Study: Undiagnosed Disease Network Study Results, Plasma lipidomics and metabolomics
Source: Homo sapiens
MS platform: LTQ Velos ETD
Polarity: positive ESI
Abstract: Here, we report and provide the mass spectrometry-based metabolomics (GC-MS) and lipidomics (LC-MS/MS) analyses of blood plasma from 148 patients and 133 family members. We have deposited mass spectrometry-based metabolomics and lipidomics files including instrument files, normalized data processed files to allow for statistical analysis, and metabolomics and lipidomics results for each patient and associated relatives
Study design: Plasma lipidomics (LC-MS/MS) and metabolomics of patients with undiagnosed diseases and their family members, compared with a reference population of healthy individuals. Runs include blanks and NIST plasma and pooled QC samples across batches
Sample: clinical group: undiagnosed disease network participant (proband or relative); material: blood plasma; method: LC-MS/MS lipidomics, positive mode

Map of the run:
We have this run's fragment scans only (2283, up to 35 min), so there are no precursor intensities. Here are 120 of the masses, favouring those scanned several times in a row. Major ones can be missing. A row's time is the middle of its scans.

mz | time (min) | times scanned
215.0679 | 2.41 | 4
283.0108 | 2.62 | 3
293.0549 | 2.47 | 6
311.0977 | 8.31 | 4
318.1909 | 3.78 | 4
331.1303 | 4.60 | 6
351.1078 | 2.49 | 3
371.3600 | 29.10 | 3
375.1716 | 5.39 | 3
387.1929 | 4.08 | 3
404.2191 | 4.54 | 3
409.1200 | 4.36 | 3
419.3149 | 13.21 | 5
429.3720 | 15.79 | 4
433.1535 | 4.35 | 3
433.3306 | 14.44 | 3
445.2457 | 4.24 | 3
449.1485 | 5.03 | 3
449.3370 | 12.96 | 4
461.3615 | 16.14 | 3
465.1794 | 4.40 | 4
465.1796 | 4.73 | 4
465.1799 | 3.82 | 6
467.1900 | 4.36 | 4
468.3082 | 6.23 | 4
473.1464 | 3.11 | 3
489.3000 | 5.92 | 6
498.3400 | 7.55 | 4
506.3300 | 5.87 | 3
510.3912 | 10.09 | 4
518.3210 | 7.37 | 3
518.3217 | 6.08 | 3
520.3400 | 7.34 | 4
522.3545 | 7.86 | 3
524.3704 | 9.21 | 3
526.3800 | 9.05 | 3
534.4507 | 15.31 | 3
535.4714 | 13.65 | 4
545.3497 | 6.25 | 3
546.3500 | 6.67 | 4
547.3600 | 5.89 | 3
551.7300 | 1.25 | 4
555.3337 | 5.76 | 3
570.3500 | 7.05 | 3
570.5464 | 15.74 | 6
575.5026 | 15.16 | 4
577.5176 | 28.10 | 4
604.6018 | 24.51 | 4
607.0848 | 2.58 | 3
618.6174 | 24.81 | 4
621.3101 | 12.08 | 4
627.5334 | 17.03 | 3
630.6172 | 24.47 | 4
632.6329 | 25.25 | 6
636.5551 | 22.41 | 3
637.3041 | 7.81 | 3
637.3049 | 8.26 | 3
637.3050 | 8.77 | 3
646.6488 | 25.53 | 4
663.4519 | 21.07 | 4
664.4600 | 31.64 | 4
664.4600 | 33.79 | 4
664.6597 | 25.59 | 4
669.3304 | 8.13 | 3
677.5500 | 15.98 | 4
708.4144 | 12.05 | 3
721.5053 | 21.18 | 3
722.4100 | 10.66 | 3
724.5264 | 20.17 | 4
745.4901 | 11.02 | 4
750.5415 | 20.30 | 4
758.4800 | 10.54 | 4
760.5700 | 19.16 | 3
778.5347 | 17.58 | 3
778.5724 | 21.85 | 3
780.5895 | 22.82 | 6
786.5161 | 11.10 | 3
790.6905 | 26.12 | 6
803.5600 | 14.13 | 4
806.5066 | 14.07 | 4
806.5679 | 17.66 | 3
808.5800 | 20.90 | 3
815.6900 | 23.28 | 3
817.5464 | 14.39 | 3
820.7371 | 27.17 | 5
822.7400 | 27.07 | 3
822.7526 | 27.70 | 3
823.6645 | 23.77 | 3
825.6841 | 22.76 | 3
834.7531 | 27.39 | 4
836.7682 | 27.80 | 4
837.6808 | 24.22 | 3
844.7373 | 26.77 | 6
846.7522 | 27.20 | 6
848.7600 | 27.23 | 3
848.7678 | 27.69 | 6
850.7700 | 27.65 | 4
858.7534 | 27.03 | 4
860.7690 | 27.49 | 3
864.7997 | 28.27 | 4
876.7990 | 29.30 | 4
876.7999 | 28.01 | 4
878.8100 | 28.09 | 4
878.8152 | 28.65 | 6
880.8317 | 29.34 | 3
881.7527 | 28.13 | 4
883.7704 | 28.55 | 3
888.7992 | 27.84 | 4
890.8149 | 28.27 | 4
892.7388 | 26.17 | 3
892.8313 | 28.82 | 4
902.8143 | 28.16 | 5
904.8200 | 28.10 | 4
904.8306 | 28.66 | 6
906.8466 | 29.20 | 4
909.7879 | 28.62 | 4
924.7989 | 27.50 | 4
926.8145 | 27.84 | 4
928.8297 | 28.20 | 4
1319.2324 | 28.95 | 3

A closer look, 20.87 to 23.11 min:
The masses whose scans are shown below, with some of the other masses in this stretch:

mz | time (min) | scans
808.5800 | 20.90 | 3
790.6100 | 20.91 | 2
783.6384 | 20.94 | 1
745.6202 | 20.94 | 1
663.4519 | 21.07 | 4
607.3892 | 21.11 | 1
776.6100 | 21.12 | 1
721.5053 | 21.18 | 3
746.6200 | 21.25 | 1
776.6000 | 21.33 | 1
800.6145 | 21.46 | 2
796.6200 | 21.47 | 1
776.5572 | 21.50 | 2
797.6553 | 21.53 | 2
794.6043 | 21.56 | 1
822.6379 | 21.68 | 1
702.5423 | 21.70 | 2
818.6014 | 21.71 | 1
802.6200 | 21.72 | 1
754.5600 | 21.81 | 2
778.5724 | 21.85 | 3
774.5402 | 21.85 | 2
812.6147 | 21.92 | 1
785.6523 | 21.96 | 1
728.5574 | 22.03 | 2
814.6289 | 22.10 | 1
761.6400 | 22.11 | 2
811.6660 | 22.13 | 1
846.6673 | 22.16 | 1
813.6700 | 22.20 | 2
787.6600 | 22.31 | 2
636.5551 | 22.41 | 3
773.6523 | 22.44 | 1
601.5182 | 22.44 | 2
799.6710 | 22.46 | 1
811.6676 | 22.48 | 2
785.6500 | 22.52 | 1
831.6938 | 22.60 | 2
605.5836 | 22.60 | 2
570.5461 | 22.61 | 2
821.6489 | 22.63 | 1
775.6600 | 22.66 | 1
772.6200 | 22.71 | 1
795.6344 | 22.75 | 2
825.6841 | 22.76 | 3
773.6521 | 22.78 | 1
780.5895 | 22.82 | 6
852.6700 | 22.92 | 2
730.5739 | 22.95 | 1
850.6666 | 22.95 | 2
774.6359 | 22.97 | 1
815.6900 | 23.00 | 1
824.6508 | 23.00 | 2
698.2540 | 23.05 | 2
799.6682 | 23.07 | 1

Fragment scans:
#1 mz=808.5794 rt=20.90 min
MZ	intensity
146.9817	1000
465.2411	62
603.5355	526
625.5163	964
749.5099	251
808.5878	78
Ion formula probably C44H84NNaO8P+. Estimated probability 0.64.
Annotated peaks: 146.9817: C2H5NaO4P+; 603.5355: C39H71O4+; 749.5099: C41H75NaO8P+ (loss of C3H9N); 808.5878: C44H84NNaO8P+ precursor

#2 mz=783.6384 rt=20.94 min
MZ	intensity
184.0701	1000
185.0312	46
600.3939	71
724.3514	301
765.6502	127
Ion formula probably C45H88N2O6P+. This scan alone may not settle the call.

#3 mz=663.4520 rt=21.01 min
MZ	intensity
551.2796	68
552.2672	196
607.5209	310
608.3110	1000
Ion formula C42H64O4P+; adduct and structure open. This scan alone may not settle the call. Much of the strong signal is not assigned to this ion.

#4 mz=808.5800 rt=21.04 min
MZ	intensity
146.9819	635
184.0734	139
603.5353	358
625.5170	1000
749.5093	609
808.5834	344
Ion formula probably C44H84NNaO8P+. Estimated probability 0.64. Class: Glycerophospholipids.
Annotated peaks: 146.9819: C2H5NaO4P+; 603.5353: C39H71O4+; 749.5093: C41H75NaO8P+ (loss of C3H9N); 808.5834: C44H84NNaO8P+ precursor

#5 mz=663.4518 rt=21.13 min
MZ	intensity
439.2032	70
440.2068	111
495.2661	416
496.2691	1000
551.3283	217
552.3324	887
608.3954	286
[M+H]+ of C42H63O4P, probably Tris(2,4-di-tert-butylphenyl)phosphate, CC(C)(C)c1ccc(OP(=O)(Oc2ccc(C(C)(C)C)cc2C(C)(C)C)Oc2ccc(C(C)(C)C)cc2C(C)(C)C)c(C(C)(C)C)c1.

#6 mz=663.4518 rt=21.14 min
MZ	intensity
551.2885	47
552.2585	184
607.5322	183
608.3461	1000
Ion formula C42H64O4P+; adduct and structure open. This scan alone may not settle the call. Much of the strong signal is not assigned to this ion.

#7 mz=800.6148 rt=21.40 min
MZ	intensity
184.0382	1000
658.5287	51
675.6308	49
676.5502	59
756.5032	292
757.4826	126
Ion formula probably C45H87NO8P+.

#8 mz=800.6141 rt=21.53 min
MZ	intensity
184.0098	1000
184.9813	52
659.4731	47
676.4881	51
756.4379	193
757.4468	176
Ion formula probably C45H87NO8P+.

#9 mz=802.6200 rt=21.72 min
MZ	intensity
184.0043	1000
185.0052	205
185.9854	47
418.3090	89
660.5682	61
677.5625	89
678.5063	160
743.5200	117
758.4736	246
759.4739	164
Ion formula probably C45H87NO8P+. What was isolated is the M+2 isotope of that ion.

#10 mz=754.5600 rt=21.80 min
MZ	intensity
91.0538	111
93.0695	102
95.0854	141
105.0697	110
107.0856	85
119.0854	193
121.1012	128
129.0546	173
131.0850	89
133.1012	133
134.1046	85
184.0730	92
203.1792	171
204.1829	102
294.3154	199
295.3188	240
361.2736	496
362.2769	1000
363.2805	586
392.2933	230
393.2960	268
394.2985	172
Small ions: 133.1012 C10H13+, 131.0850 C10H11+, 129.0546 C6H9O3+, 121.1012 C9H13+, 119.0854 C9H11+, 107.0856 C8H11+, 105.0697 C8H9+, 95.0854 C7H11+, 93.0695 C7H9+, 91.0538 C7H7+.

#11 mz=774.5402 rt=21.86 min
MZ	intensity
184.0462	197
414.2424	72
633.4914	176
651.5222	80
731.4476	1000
Ion formula probably C43H78NNaO7P+. This scan alone may not settle the call. Much of the strong signal is not assigned to this ion.

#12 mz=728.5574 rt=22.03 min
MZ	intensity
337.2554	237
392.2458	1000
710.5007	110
Ion formula probably C41H79NO7P+. This scan alone may not settle the call. Estimated probability 0.84.
Annotated peaks: 392.2458: C23H37O3P+•

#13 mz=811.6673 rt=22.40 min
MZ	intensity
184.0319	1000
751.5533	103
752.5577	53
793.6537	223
Likely the lipid SM 42:3;O2 (C47H91N2O6P, [M+H]+). This scan alone may not settle the call. Estimated probability 0.79.

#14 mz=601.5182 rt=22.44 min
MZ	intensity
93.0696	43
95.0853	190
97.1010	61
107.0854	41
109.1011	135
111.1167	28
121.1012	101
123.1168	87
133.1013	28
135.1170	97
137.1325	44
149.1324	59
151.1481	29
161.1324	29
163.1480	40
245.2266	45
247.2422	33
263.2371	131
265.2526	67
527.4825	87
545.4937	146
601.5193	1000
Ion formula probably C39H69O4+. Estimated probability 0.85.
Annotated peaks: 93.0696: C7H9+; 95.0853: C7H11+; 97.1010: C7H13+; 107.0854: C8H11+; 109.1011: C8H13+; 111.1167: C8H15+; 121.1012: C9H13+; 123.1168: C9H15+; 133.1013: C10H13+; 135.1170: C10H15+; 137.1325: C10H17+; 149.1324: C11H17+; 151.1481: C11H19+; 161.1324: C12H17+; 163.1480: C12H19+; 245.2266: C18H29+; 247.2422: C18H31+; 263.2371: C18H31O+; 265.2526: C18H33O+; 527.4825: C36H63O2+ (loss of C3H6O2); 545.4937: C36H65O3+ (loss of C3H4O); 601.5193: C39H69O4+ precursor

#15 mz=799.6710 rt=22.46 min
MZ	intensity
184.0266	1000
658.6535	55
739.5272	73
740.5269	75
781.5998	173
Ion formula probably C46H92N2O6P+. This scan alone may not settle the call.

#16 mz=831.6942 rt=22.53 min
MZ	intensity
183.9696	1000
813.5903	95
Ion formula probably C47H96N2O7P+. This scan alone may not settle the call. Much of the strong signal is not assigned to this ion.

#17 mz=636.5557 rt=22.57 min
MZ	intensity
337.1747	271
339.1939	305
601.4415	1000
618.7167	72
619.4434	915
Ion formula C39H74NO5+; adduct and structure open. This scan alone may not settle the call. Much of the strong signal is not assigned to this ion.

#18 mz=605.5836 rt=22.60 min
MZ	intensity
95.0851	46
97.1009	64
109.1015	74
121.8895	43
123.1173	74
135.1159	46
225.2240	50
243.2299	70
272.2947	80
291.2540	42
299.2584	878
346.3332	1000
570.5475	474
Losses from the precursor: H2O + NH3 to 570.5475. Small ions: 123.1173 C9H15+, 109.1015 C8H13+, 97.1009 C7H13+.

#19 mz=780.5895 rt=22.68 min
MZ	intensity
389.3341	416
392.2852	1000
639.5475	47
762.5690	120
Ion formula probably C45H83NO7P+. Estimated probability 0.82.
Annotated peaks: 639.5475: C39H76O4P+

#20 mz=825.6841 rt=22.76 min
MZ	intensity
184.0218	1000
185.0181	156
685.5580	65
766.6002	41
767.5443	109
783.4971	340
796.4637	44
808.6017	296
Ion formula probably C48H94N2O6P+. This scan alone may not settle the call. Much of the strong signal is not assigned to this ion.

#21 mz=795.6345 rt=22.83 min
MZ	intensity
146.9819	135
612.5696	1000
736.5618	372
C44H89N2NaO6P+; most likely C44H89N2O6P as [M+Na]+. No structure assigned. Estimated probability 0.76. Class: Sphingolipids.
Annotated peaks: 146.9819: C2H5NaO4P+; 736.5618: C41H80NNaO6P+ (loss of C3H9N)

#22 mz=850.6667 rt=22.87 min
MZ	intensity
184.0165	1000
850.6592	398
Tentatively the lipid PC 42:3 (C50H94NO8P, [M+H-H2O]+). This scan alone may not settle the call. Estimated probability 0.69.
Annotated peaks: 184.0165: C7H7NO3P+; 850.6592: C50H93NO7P+ precursor

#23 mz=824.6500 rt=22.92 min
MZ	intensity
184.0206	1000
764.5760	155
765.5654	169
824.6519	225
Ion formula probably C48H91NO7P+. This scan alone may not settle the call. Much of the strong signal is not assigned to this ion.

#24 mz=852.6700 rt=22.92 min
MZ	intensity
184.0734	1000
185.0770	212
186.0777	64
Tentatively the lipid PC O-42:5 (C50H92NO7P, [M+H]+). What was isolated is the M+2 isotope of that ion. Estimated probability 0.65.

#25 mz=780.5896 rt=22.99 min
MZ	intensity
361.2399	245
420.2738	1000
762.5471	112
Ion formula C45H83NO7P+; adduct and structure open. This scan alone may not settle the call.

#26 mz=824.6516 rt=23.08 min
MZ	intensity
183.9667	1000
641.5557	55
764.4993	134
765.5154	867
Ion formula probably C48H91NO7P+. This scan alone may not settle the call. Much of the strong signal is not assigned to this ion.

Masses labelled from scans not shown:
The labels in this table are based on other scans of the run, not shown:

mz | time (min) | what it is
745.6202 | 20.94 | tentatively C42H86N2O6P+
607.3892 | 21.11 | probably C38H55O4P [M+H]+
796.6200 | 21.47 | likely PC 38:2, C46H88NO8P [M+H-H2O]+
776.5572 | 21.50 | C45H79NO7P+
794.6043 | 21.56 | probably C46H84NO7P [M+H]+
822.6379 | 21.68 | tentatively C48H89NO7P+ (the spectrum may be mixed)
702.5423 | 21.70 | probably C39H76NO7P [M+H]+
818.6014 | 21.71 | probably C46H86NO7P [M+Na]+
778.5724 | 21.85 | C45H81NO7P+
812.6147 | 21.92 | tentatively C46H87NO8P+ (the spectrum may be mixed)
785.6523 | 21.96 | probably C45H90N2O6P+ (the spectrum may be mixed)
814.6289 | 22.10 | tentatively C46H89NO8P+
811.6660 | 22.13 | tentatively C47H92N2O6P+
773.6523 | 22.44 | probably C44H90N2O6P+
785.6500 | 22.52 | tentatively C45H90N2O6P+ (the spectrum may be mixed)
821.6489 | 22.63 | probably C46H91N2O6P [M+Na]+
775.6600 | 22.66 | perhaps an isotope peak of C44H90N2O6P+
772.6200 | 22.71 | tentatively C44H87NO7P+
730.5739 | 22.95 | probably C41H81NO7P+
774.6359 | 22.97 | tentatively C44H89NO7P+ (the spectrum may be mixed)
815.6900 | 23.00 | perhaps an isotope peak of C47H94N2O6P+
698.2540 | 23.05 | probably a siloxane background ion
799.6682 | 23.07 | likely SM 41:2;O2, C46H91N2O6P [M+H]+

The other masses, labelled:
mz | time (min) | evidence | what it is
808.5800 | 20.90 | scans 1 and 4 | tentatively C44H84NNaO8P+
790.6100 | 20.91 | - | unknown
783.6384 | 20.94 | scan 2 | tentatively C45H88N2O6P+
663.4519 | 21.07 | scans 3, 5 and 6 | likely Tris(2,4-di-tert-butylphenyl)phosphate, C42H63O4P [M+H]+, usually a lab contaminant
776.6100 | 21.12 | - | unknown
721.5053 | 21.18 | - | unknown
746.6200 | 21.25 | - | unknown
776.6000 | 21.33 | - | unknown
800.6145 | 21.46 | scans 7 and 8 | tentatively C45H87NO8P+
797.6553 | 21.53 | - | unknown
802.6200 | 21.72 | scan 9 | perhaps an isotope peak of C45H87NO8P+
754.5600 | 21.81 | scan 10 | unknown
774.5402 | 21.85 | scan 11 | tentatively C43H78NNaO7P+ (the spectrum may be mixed)
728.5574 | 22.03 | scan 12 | tentatively C41H79NO7P+
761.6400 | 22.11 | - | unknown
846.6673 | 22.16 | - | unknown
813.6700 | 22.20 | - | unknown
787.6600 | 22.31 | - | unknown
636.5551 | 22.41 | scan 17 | probably C39H74NO5+ (the spectrum may be mixed)
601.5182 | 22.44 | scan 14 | tentatively C39H69O4+
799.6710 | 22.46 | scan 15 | tentatively C46H92N2O6P+
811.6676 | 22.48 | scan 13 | likely SM 42:3;O2, C47H91N2O6P [M+H]+
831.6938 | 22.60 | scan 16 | tentatively C47H96N2O7P+ (the spectrum may be mixed)
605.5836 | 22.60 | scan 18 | unknown
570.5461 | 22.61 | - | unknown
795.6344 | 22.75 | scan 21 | probably C44H89N2O6P [M+Na]+
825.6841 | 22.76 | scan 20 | tentatively C48H94N2O6P+ (the spectrum may be mixed)
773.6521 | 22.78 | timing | probably [M+H]+ of the molecule that gives 795.6344 (C44H89N2O6P)
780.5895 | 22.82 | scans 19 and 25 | tentatively C45H83NO7P+
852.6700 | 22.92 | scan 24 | perhaps an isotope peak of C50H93NO7P+
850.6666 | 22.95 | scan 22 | tentatively PC 42:3, C50H94NO8P [M+H-H2O]+
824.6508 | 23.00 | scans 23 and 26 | tentatively C48H91NO7P+ (the spectrum may be mixed)

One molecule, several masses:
- At 22.75 min, 2 masses probably come from one molecule, C44H89N2O6P: 795.6344 [M+Na]+ and 773.6521 [M+H]+.